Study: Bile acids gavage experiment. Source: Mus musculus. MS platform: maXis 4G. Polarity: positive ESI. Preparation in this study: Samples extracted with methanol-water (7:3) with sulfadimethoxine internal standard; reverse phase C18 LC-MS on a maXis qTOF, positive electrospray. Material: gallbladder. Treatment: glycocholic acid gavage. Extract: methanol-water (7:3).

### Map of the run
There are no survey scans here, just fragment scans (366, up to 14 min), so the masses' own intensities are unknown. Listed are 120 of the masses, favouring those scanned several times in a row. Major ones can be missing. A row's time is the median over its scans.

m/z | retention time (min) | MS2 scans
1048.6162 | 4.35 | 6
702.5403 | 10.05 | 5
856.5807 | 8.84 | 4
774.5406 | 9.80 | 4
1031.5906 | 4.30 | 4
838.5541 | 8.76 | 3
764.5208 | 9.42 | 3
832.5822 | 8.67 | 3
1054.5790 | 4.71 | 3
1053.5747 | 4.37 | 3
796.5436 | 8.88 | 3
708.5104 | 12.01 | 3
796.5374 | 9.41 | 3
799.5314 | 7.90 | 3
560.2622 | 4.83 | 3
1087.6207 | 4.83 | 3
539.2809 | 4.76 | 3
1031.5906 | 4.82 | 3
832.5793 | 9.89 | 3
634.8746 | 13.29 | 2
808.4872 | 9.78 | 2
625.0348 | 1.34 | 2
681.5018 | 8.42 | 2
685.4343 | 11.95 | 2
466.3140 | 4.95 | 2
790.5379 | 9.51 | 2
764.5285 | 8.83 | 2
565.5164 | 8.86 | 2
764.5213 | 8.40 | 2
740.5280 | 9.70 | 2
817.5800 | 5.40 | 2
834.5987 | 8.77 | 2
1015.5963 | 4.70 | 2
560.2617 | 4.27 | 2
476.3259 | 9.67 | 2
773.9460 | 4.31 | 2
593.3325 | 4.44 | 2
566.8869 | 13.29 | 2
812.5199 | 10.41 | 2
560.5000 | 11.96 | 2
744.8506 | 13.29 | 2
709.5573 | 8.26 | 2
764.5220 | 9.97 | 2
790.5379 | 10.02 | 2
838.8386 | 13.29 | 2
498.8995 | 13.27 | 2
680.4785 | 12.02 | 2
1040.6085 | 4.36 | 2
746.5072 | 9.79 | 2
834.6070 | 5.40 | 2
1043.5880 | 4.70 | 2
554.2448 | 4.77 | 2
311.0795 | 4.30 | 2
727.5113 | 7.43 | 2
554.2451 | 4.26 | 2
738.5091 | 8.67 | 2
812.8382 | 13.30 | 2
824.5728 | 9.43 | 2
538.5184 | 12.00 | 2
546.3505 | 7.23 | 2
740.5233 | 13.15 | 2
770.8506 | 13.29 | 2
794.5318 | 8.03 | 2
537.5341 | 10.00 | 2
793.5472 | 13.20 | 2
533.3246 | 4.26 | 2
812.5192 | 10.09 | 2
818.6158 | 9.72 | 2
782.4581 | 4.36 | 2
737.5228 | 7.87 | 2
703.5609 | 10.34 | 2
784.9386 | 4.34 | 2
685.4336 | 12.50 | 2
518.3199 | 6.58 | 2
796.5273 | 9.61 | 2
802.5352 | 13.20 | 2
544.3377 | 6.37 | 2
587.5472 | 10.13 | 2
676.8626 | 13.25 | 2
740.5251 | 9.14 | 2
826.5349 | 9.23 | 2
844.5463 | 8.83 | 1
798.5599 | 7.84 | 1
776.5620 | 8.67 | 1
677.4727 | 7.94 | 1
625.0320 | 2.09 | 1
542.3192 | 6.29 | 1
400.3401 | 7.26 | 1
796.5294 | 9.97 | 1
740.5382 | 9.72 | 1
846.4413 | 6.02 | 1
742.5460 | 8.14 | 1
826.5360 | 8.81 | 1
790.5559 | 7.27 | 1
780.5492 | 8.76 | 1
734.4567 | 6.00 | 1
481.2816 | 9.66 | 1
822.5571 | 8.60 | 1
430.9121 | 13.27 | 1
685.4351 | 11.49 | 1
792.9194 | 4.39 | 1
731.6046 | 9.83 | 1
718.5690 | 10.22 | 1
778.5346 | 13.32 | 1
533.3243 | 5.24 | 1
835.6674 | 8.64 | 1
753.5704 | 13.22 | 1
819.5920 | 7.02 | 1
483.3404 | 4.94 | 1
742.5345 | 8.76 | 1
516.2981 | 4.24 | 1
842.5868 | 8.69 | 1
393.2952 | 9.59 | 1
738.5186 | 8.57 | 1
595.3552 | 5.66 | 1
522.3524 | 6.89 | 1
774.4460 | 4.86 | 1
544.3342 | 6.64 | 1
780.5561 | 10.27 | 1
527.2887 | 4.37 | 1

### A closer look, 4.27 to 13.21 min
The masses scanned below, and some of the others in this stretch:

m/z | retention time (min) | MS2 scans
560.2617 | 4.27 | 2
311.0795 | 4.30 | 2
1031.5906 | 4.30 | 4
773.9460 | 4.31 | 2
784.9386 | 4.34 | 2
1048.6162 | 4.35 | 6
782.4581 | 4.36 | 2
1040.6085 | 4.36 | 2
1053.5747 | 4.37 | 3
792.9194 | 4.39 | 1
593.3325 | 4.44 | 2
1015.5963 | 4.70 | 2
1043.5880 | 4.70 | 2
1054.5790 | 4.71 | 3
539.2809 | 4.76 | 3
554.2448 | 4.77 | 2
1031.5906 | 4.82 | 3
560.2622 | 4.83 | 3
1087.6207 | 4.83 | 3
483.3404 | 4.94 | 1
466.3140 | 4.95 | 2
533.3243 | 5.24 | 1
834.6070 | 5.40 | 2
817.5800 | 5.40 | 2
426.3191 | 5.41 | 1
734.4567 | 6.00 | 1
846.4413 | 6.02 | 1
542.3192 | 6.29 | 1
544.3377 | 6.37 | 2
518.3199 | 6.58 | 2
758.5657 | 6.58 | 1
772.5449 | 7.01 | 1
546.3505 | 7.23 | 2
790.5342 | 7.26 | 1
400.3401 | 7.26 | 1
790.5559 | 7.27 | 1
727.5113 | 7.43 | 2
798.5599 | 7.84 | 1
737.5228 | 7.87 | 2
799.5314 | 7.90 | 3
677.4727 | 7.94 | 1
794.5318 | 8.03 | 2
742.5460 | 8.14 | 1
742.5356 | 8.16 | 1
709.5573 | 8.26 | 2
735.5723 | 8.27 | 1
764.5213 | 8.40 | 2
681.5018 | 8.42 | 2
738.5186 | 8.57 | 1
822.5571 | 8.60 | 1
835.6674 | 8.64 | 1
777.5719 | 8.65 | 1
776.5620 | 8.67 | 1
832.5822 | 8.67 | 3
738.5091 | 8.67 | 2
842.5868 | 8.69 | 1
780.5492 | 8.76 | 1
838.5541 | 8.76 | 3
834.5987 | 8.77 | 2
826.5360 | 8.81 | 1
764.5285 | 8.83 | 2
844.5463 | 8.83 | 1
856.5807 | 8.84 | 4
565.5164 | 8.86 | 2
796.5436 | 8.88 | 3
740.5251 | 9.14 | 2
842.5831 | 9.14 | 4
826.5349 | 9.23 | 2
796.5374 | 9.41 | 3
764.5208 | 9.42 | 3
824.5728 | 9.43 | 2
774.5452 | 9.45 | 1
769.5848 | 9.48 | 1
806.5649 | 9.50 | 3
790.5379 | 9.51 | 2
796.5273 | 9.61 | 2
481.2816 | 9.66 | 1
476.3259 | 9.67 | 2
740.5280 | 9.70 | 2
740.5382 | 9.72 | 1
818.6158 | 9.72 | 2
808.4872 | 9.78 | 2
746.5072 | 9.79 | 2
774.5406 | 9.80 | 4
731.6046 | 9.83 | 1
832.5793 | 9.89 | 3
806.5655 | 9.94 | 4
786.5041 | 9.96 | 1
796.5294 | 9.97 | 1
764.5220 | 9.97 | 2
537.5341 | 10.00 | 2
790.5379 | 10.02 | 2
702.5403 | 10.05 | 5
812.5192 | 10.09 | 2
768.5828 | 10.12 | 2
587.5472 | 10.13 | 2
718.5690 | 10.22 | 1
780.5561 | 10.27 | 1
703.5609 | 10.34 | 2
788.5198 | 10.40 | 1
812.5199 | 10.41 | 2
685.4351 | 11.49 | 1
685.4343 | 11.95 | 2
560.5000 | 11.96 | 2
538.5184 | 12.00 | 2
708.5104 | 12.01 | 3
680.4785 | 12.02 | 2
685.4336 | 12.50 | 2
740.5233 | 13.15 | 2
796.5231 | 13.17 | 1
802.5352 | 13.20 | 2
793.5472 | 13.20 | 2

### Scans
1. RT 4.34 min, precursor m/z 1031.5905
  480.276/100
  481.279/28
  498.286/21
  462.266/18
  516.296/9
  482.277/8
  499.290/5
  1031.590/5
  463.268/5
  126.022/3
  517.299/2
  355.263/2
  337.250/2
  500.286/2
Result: The ion is C52H91N2O14S2+. Likely class: Steroids and steroid derivatives.

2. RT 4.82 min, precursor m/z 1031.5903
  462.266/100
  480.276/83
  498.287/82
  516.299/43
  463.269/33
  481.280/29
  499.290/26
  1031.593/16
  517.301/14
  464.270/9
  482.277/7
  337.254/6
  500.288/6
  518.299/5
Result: The ion is C52H91N2O14S2+. Likely class: Steroids and steroid derivatives.
Peak formulas, by exact mass:
1031.593 precursor
518.299 C22H48NO10S+
500.288 C22H46NO9S+
337.254 C21H37OS+

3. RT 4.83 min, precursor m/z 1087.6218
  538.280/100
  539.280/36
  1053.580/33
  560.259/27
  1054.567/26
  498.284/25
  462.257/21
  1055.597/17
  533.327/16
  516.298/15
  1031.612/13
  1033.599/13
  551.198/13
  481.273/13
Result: Precursor loses CH4O to 1055.597.

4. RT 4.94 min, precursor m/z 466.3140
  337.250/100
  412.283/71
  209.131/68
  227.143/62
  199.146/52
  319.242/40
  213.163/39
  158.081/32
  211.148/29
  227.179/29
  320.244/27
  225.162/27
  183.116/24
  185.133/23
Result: Neutral formula C26H43NO6 ([M+H]+); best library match glycocholic acid, SMILES C1C(O)CCC2(C)C1CC(O)C1C2CC(O)C2(C)C(C(C)CCC(=O)NCC(=O)O)CCC12. Stereochemistry is not determined.
Peak formulas, by exact mass:
412.283 C26H38NO3+ (loss of 3 H2O)
337.250 C24H33O+
320.244 C16H34NO5+
319.242 C24H31+
227.179 C17H23+
227.143 C16H19O+
225.162 C17H21+
213.163 C16H21+
211.148 C16H19+
209.131 C16H17+
199.146 C15H19+
185.133 C14H17+
183.116 C14H15+
158.081 C7H12NO3+ (*C(C)CCC(=O)NCC(=O)O)

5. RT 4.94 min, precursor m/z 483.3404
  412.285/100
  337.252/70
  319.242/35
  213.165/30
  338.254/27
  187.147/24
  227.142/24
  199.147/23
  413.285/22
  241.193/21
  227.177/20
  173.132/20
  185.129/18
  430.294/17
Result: Comes out with scan 4, and together they fit one molecule, C26H43NO6, as [M+H]+ there and [M+NH4]+ here. Formula C26H43NO6, ion [M+NH4]+. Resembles glycocholic acid (CC(CCC(=O)NCC(=O)O)C1CCC2C3C(O)CC4CC(O)CCC4(C)C3CC(O)C12C) but not peak for peak; possibly an isomer.
Peak formulas, by exact mass:
430.294 C26H40NO4+ (loss of 2 H2O + NH3)
412.285 C26H38NO3+
337.252 C24H33O+
319.242 C24H31+
241.193 C18H25+
227.177 C17H23+
227.142 C16H19O+
199.147 C15H19+
185.129 C9H17N2O2+

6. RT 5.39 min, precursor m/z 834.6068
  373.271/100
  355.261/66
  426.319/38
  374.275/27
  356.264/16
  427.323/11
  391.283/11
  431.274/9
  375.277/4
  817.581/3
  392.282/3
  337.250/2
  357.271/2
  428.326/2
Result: The ion is C48H84NO10+.
Peak formulas, by exact mass:
431.274 C33H35+
426.319 C24H44NO5+
391.283 C24H39O4+
373.271 C24H37O3+
355.261 C24H35O2+

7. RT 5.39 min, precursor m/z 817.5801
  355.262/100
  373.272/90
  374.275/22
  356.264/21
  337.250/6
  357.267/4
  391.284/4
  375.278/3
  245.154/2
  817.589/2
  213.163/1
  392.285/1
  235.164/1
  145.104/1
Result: The ion is C48H81O10+.
Peak formulas, by exact mass:
817.589 precursor
373.272 C24H37O3+
355.262 C24H35O2+
337.250 C24H33O+

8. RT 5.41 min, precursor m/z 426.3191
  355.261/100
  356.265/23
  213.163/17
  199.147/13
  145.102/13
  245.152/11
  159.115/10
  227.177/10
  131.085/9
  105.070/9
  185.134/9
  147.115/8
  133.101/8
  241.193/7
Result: Likely cholic acid, CC(CCC(=O)O)C1CCC2C3C(O)CC4CC(O)CCC4(C)C3CC(O)C12C or a close isomer (C24H40O5, [M+NH4]+). Likely class: Steroids and steroid derivatives. A better scan would help confirm this.
Peak formulas, by exact mass:
355.261 C24H35O2+
213.163 C16H21+
199.147 C15H19+
133.101 C10H13+
131.085 C10H11+
105.070 C8H9+
Candidates for C24H40O5 [M+NH4]+, with the chance of each:
cholic acid, CC(CCC(=O)O)C1CCC2C3C(O)CC4CC(O)CCC4(C)C3CC(O)C12C: 0.35
Muricholic acid, CC(CCC(=O)O)C1CCC2C3C(O)C(O)C4CC(O)CCC4(C)C3CCC12C: 0.13
1,3,12-Trihydroxycholan-24-oic acid, CC(CCC(=O)O)C1CCC2C3CCC4CC(O)CC(O)C4(C)C3CC(O)C12C: 0.05
1beta,3alpha,7alpha-Trihydroxy-5beta-cholan-24-oic Acid, CC(CCC(=O)O)C1CCC2C3C(O)CC4CC(O)CC(O)C4(C)C3CCC12C: 0.03
avicholic acid, CC(CCC(=O)O)C1C(O)CC2C3C(O)CC4CC(O)CCC4(C)C3CCC21C: 0.03
other: 0.41

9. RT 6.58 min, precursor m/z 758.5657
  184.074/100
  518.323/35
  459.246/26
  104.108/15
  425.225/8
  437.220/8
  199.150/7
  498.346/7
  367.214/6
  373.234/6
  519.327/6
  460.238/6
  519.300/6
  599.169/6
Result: Lipid: PC 34:2 (C42H80NO8P, [M+H]+).
Peak formulas, by exact mass:
518.323 C26H49NO7P+
459.246 C23H40O7P+
373.234 C16H38O7P+
104.108 C5H14NO+

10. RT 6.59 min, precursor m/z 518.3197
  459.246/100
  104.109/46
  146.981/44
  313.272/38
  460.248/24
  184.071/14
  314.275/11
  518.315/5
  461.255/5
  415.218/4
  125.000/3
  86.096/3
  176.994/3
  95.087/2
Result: Lipid LPC 16:0 (C24H50NO7P, [M+Na]+); chains and positions are not fixed.
Peak formulas, by exact mass:
518.315 precursor
459.246 C21H41NaO7P+ (loss of C3H9N)
313.272 C19H37O3+
146.981 C2H5NaO4P+

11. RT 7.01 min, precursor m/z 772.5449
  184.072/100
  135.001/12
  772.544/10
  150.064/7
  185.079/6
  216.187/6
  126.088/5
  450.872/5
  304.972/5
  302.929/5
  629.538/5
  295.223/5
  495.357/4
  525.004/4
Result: Tentative composition C42H79NO9P+.
Peak formulas, by exact mass:
772.544 precursor
495.357 C29H52O4P+

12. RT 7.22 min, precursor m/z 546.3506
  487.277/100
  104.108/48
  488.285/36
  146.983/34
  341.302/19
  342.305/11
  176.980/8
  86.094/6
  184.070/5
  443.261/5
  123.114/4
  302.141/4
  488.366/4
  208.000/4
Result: [M+Na]+ of C26H54NO7P. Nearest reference: LPC 18:0; the fit is partial.
Peak formulas, by exact mass:
487.277 C23H45NaO7P+ (loss of C3H9N)
104.108 C5H14NO+

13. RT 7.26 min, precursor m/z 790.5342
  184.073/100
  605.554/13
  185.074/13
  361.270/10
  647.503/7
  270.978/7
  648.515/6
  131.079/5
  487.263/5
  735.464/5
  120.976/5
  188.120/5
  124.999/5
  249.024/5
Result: The ion is C45H77NO8P+.
Peak formulas, by exact mass:
605.554 C42H71NO+•
124.999 C2H6O4P+

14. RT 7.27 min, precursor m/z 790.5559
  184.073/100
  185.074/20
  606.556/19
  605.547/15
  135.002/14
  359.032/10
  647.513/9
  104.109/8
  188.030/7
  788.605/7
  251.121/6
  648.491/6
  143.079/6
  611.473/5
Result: Likely the lipid PC 34:2;O2 (C42H80NO10P, [M+H]+).
Peak formulas, by exact mass:
648.491 C35H71NO7P+
647.513 C40H72O4P+
606.556 C35H77NO4P+
605.547 C39H73O4+

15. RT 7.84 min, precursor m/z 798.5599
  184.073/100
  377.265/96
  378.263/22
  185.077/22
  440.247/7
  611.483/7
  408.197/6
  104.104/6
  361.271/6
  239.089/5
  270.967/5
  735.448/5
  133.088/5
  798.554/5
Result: C44H81NO9P+; most likely C44H80NO9P as [M+H]+. No structure assigned.
Peak formulas, by exact mass:
798.554 precursor
378.263 C22H36NO4+
361.271 C23H37O3+

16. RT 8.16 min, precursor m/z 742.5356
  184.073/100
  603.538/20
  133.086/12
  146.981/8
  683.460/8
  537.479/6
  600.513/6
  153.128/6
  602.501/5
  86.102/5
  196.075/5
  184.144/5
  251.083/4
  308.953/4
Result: C41H77NO8P+; most likely C41H76NO8P as [M+H]+. No structure assigned.
Peak formulas, by exact mass:
683.460 C38H68O8P+ (loss of C3H9N)
600.513 C35H71NO4P+
251.083 C13H16O3P+
196.075 C13H10NO+
153.128 C10H17O+

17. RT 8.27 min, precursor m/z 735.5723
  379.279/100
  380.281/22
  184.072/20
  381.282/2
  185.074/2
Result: The ion is C42H80NaO8+.
Peak formulas, by exact mass:
379.279 C21H40NaO4+

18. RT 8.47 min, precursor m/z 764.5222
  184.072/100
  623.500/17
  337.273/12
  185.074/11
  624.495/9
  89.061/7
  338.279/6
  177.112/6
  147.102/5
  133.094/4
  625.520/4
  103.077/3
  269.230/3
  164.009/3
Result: Tentative composition C43H75NO8P+. A better scan would help confirm this.
Peak formulas, by exact mass:
337.273 C21H37O3+
147.102 C7H15O3+

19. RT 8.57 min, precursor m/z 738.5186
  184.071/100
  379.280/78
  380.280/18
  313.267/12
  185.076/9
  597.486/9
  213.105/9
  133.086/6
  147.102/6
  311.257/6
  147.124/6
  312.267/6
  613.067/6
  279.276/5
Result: Small ions: 147.124 C5H15N4O+, 133.086 C6H13O3+.

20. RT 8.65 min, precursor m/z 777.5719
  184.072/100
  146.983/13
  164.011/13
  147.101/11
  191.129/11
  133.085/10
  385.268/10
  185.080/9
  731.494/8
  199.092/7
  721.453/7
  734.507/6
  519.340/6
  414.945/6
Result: Tentative composition C41H82N2O9P+.
Peak formulas, by exact mass:
385.268 C20H37N2O5+
199.092 C5H15N2O6+
185.080 C9H13O4+
164.011 C4H7NO4P+
147.101 C7H15O3+

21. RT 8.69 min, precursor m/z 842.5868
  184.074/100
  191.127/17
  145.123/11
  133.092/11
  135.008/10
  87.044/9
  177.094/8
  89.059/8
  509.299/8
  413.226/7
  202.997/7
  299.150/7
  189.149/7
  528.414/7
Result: Tentative composition C46H85NO10P+.
Peak formulas, by exact mass:
528.414 C30H59NO4P+
509.299 C28H46O6P+
413.226 C32H29+
191.127 C9H19O4+
189.149 C10H21O3+
87.044 C4H7O2+

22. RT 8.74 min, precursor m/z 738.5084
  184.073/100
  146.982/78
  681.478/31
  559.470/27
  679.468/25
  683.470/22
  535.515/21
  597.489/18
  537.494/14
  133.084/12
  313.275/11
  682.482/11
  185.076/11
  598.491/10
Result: Precursor loses C2H8NO4P to 597.489.

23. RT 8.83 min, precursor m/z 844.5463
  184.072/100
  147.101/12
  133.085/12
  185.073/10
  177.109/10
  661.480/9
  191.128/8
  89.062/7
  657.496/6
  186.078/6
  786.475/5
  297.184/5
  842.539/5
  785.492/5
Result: C48H79NO9P+; most likely C48H78NO9P as [M+H]+. No structure assigned.
Peak formulas, by exact mass:
657.496 C41H70O4P+
297.184 C20H25O2+
191.128 C9H19O4+
147.101 C7H15O3+

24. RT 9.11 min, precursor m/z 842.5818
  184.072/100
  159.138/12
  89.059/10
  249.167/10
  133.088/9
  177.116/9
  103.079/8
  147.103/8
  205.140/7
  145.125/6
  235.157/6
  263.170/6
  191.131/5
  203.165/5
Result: Tentative composition C46H85NO10P+. A better scan would help confirm this.
Peak formulas, by exact mass:
159.138 C9H19O2+

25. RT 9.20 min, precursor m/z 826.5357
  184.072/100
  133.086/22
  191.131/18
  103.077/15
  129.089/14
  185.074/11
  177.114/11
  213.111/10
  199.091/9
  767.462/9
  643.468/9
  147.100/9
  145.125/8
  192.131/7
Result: Tentative composition C48H77NO8P+. Likely class: Glycerophospholipids.
Peak formulas, by exact mass:
767.462 C45H68O8P+ (loss of C3H9N)
213.111 C11H17O4+
191.131 C12H17NO+•

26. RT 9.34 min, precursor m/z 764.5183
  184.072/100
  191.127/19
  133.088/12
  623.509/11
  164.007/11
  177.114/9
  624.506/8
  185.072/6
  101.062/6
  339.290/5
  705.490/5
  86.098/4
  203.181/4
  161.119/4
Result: The ion is C43H75NO8P+.
Peak formulas, by exact mass:
339.290 C21H39O3+
191.127 C9H19O4+

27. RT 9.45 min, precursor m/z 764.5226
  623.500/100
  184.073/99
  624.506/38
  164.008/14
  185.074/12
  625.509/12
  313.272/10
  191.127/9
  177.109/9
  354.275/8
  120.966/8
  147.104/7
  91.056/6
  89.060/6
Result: The ion is C43H75NO8P+.

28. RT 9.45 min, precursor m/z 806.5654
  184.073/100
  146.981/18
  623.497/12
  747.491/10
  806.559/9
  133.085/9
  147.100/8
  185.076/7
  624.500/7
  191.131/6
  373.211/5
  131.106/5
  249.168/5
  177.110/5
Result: C46H81NO8P+; most likely C46H80NO8P as [M+H]+. No structure assigned.
Peak formulas, by exact mass:
806.559 precursor
747.491 C43H72O8P+ (loss of C3H9N)
373.211 C19H34O5P+
249.168 C12H25O5+
147.100 C7H15O3+
131.106 C7H15O2+

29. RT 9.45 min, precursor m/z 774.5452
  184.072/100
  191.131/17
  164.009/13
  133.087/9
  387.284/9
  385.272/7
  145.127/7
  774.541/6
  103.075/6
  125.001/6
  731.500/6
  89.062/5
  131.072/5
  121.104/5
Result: Tentative composition C45H77NO7P+.
Peak formulas, by exact mass:
774.541 precursor
731.500 C43H72O7P+ (loss of C2H5N)
191.131 C12H17NO+•
164.009 C4H7NO4P+
103.075 C5H11O2+

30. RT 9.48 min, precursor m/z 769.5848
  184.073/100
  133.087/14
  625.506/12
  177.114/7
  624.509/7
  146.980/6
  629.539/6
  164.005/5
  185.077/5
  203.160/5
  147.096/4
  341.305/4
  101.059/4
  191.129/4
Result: Tentative composition C43H82N2O7P+. This ion alone may not settle the call.
Peak formulas, by exact mass:
624.509 C37H71NO4P+
101.059 C5H9O2+

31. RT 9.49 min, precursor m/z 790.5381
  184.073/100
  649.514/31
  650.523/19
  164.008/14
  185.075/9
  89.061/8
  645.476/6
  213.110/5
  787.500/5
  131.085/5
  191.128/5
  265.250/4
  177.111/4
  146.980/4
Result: Tentative composition C45H77NO8P+. A better scan would help confirm this.
Peak formulas, by exact mass:
191.128 C9H19O4+
131.085 C10H11+

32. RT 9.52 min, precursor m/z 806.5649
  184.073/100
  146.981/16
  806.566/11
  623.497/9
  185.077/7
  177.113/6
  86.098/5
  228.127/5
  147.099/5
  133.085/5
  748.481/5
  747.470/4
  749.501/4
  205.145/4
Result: Likely the lipid PC 38:6 (C46H80NO8P, [M+H]+).

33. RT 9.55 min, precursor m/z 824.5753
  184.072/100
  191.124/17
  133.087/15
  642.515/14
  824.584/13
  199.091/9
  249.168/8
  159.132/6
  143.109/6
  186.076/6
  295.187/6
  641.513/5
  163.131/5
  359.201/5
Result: Likely the lipid PC 38:5;O (C46H82NO9P, [M+H]+).
Peak formulas, by exact mass:
824.584 precursor
359.201 C25H27O2+
249.168 C12H25O5+

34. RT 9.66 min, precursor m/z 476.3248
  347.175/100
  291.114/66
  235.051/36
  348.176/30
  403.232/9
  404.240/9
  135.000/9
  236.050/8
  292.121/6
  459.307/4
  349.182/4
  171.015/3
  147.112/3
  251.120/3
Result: Tentatively bis(2,4-ditert-butylphenyl) hydrogen phosphite, CC(C)(C)c1ccc(OP(O)Oc2ccc(C(C)(C)C)cc2C(C)(C)C)c(C(C)(C)C)c1 (C28H43O3P, [M+NH4]+).
Peak formulas, by exact mass:
347.175 C20H28O3P+
291.114 C16H20O3P+
235.051 C12H12O3P+
Candidates for C28H43O3P [M+NH4]+, with the chance of each:
bis(2,4-ditert-butylphenyl) hydrogen phosphite, CC(C)(C)c1ccc(OP(O)Oc2ccc(C(C)(C)C)cc2C(C)(C)C)c(C(C)(C)C)c1: 0.58
other: 0.42

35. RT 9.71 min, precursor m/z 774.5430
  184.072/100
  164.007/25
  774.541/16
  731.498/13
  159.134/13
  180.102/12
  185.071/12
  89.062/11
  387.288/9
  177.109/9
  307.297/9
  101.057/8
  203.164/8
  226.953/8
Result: Tentative composition C45H77NO7P+. A better scan would help confirm this.
Peak formulas, by exact mass:
774.541 precursor
731.498 C43H72O7P+ (loss of C2H5N)
387.288 C25H39O3+
307.297 C21H39O+
203.164 C11H23O3+
180.102 C10H14NO2+

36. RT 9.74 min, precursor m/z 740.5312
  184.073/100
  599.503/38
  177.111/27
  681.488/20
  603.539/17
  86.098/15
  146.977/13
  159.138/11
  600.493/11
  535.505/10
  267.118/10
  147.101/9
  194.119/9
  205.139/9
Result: Small ions: 159.138 C9H19O2+, 147.101 C7H15O3+.

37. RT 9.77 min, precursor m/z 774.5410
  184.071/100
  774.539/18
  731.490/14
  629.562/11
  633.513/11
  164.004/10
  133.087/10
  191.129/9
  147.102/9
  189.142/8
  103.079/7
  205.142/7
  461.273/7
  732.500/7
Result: Tentative composition C45H77NO7P+.

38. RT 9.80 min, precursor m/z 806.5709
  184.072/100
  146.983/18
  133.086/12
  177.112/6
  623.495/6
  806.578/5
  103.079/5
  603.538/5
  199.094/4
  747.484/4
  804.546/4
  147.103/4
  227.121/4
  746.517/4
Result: Tentative composition C46H81NO8P+. Likely class: Glycerophospholipids.
Peak formulas, by exact mass:
146.983 C4H4O4P+

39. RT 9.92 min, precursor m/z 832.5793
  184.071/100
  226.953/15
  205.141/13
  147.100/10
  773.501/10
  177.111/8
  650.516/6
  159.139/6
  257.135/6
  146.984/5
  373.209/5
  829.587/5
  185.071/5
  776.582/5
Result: The ion is C48H83NO8P+. A better scan would help confirm this.

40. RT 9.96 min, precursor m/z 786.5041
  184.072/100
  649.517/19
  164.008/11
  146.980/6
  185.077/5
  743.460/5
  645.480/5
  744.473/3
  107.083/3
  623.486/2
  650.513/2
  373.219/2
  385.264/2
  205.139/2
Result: Tentative composition C43H74NNaO8P+.
Peak formulas, by exact mass:
743.460 C41H69NaO8P+ (loss of C2H5N)
649.517 C41H70NaO4+
164.008 C2H8NNaO4P+

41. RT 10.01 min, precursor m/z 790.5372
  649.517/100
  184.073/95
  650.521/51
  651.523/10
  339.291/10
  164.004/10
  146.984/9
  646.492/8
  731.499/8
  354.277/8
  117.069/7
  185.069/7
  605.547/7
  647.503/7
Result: The ion is C45H77NO8P+.
Peak formulas, by exact mass:
731.499 C43H72O7P+ (loss of C2H5NO)
649.517 C43H69O4+
646.492 C39H69NO4P+
605.547 C39H73O4+
339.291 C24H37N+•
146.984 C4H4O4P+
117.069 C9H9+

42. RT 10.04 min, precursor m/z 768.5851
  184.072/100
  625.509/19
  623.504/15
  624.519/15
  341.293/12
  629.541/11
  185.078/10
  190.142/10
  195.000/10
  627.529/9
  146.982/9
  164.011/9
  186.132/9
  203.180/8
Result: Tentative composition C44H83NO7P+.
Peak formulas, by exact mass:
627.529 C41H71O4+
623.504 C41H67O4+
203.180 C15H23+
190.142 C9H20NO3+
164.011 C4H7NO4P+

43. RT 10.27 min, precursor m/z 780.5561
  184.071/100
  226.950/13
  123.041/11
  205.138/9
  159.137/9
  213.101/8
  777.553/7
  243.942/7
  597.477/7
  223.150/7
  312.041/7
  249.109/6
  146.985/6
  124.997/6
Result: The ion is C44H79NO8P+. A better scan would help confirm this.
Peak formulas, by exact mass:
159.137 C9H19O2+

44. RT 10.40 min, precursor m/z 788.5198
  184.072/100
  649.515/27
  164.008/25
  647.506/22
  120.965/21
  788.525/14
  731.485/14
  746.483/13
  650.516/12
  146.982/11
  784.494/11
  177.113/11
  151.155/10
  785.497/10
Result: Tentative composition C45H75NO8P+. Likely class: Glycerophospholipids.
Peak formulas, by exact mass:
788.525 precursor
746.483 C43H71O8P+•
731.485 C42H70NO7P+•
649.515 C43H69O4+

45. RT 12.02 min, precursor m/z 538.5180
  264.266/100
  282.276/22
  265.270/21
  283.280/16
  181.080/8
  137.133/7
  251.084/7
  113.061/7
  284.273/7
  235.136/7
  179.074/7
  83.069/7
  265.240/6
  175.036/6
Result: The fragments point to ceramide: Cer 18:1;O2/16:0, C34H67NO3, [M+H]+. Double-bond positions are not determined.
Peak formulas, by exact mass:
264.266 C18H34N+
137.133 C10H17+

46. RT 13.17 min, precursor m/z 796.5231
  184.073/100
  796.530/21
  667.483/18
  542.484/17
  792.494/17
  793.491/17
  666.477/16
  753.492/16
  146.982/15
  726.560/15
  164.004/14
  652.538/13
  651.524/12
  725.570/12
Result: Tentative composition C45H76NNaO7P+. This ion alone may not settle the call.
Peak formulas, by exact mass:
796.530 precursor
146.982 C2H5NaO4P+

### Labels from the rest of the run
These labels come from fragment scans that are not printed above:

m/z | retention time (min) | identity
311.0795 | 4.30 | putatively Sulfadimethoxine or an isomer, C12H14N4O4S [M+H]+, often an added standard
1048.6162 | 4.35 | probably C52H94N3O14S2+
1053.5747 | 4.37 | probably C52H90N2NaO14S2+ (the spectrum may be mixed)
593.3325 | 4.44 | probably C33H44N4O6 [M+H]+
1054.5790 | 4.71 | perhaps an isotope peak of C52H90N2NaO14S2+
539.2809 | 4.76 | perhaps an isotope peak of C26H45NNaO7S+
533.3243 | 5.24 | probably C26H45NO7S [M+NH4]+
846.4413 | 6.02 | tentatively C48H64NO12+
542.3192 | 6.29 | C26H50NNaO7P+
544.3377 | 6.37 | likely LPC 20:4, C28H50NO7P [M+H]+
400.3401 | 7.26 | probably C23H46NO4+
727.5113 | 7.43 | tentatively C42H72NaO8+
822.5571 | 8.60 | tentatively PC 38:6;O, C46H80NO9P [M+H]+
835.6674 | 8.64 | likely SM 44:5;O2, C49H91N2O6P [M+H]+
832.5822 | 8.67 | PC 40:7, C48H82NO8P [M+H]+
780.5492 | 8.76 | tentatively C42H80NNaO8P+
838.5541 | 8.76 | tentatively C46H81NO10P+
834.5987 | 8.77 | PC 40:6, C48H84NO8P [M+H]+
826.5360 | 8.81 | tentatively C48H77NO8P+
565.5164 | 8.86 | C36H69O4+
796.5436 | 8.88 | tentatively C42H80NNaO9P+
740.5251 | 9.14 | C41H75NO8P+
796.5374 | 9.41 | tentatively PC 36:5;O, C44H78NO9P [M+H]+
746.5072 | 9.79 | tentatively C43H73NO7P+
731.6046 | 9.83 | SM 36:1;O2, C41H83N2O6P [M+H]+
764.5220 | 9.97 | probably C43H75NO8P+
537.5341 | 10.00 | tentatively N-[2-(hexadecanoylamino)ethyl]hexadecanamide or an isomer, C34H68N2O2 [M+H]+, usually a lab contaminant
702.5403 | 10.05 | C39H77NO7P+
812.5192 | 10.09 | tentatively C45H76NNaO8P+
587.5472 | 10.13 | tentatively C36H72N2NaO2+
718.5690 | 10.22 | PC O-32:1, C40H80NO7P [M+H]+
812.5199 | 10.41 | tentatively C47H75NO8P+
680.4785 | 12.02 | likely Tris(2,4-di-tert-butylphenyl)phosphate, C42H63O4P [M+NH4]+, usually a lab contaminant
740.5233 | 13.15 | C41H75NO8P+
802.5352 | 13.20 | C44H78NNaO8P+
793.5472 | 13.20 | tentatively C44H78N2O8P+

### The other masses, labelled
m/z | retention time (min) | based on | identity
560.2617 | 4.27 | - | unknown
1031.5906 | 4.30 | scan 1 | C52H91N2O14S2+
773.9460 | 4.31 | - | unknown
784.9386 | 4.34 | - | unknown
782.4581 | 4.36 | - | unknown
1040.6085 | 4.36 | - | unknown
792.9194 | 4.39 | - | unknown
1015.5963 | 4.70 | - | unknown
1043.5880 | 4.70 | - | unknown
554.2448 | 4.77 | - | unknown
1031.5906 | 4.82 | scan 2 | C52H91N2O14S2+
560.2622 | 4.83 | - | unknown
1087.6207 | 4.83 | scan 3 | unknown
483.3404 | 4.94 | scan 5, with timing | probably [M+NH4]+ of the molecule that gives 466.3140 (putatively glycocholic acid)
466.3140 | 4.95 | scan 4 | putatively glycocholic acid, C26H43NO6 [M+H]+
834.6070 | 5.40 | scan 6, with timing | probably [2M+NH4]+ of the molecule that gives 426.3191 (likely cholic acid or an isomer)
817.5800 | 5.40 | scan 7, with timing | probably [2M+H]+ of the molecule that gives 426.3191 (likely cholic acid or an isomer)
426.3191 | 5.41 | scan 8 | likely cholic acid or an isomer, C24H40O5 [M+NH4]+
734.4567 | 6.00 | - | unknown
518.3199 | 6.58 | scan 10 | LPC 16:0, C24H50NO7P [M+Na]+
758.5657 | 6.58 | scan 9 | PC 34:2, C42H80NO8P [M+H]+
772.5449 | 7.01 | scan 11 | tentatively C42H79NO9P+
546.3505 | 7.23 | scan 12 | tentatively LPC 18:0 or an isomer, C26H54NO7P [M+Na]+
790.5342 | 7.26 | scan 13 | C45H77NO8P+
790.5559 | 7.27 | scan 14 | likely PC 34:2;O2, C42H80NO10P [M+H]+
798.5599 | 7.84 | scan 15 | probably C44H80NO9P [M+H]+
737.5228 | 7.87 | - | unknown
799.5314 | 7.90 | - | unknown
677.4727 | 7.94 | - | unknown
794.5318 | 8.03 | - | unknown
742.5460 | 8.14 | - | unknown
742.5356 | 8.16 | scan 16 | probably C41H76NO8P [M+H]+
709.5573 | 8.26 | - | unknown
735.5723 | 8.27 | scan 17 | C42H80NaO8+
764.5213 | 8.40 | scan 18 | tentatively C43H75NO8P+
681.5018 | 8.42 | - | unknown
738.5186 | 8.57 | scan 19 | unknown
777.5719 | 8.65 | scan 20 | tentatively C41H82N2O9P+
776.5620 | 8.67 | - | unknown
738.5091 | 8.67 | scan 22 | unknown
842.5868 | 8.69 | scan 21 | tentatively C46H85NO10P+
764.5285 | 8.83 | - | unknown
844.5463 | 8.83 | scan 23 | probably C48H78NO9P [M+H]+
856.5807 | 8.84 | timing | probably [M+Na]+ of the molecule that gives 834.5987 (PC 40:6)
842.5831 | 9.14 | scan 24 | tentatively C46H85NO10P+
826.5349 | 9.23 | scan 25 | tentatively C48H77NO8P+
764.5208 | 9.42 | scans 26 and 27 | C43H75NO8P+
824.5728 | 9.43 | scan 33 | likely PC 38:5;O, C46H82NO9P [M+H]+
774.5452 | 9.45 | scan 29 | tentatively C45H77NO7P+
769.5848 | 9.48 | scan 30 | tentatively C43H82N2O7P+
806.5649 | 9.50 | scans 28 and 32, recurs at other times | likely PC 38:6, C46H80NO8P [M+H]+ (perhaps background, or a peak's tail)
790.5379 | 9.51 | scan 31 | tentatively C45H77NO8P+
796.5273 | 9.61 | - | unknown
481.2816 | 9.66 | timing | probably [M+Na]+ of the molecule that gives 476.3259 (C28H43O3P), usually a lab contaminant
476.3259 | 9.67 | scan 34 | tentatively bis(2,4-ditert-butylphenyl) hydrogen phosphite, C28H43O3P [M+NH4]+, usually a lab contaminant
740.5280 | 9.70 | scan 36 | unknown
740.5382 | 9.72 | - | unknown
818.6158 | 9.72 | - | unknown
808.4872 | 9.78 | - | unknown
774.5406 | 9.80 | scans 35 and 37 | tentatively C45H77NO7P+
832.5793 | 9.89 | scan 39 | probably C48H83NO8P+
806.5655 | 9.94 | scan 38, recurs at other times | tentatively C46H81NO8P+ (perhaps background, or a peak's tail)
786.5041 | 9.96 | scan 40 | tentatively C43H74NNaO8P+
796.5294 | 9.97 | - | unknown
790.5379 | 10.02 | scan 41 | C45H77NO8P+
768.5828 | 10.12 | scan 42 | tentatively C44H83NO7P+
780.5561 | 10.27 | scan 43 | probably C44H79NO8P+
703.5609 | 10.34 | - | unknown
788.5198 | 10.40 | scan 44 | tentatively C45H75NO8P+
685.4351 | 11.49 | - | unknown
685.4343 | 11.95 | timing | probably [M+Na]+ of the molecule that gives 680.4785 (likely Tris(2,4-di-tert-butylphenyl)phosphate), usually a lab contaminant
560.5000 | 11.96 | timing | probably [M+Na]+ of the molecule that gives 538.5184 (Cer 18:1;O2/16:0)
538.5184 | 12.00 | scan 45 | Cer 18:1;O2/16:0, C34H67NO3 [M+H]+
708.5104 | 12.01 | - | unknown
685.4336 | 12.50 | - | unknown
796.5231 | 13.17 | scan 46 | tentatively C45H76NNaO7P+

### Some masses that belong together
- At 4.95 min, 2 masses probably come from one molecule, putatively glycocholic acid (C26H43NO6): 466.3140 [M+H]+ and 483.3404 [M+NH4]+.
- At 5.41 min, 3 masses probably come from one molecule, likely cholic acid or an isomer (C24H40O5): 426.3191 [M+NH4]+, 817.5800 [2M+H]+ and 834.6070 [2M+NH4]+.
- At 8.77 min, 2 masses probably come from one molecule, PC 40:6 (C48H84NO8P): 834.5987 [M+H]+ and 856.5807 [M+Na]+.
- At 9.67 min, 2 masses probably come from one molecule, tentatively bis(2,4-ditert-butylphenyl) hydrogen phosphite (C28H43O3P), usually a lab contaminant: 476.3259 [M+NH4]+ and 481.2816 [M+Na]+.
- At 12.00 min, 2 masses probably come from one molecule, Cer 18:1;O2/16:0 (C34H67NO3): 538.5184 [M+H]+ and 560.5000 [M+Na]+.
- At 12.02 min, 2 masses probably come from one molecule, likely Tris(2,4-di-tert-butylphenyl)phosphate (C42H63O4P), usually a lab contaminant: 680.4785 [M+NH4]+ and 685.4343 [M+Na]+.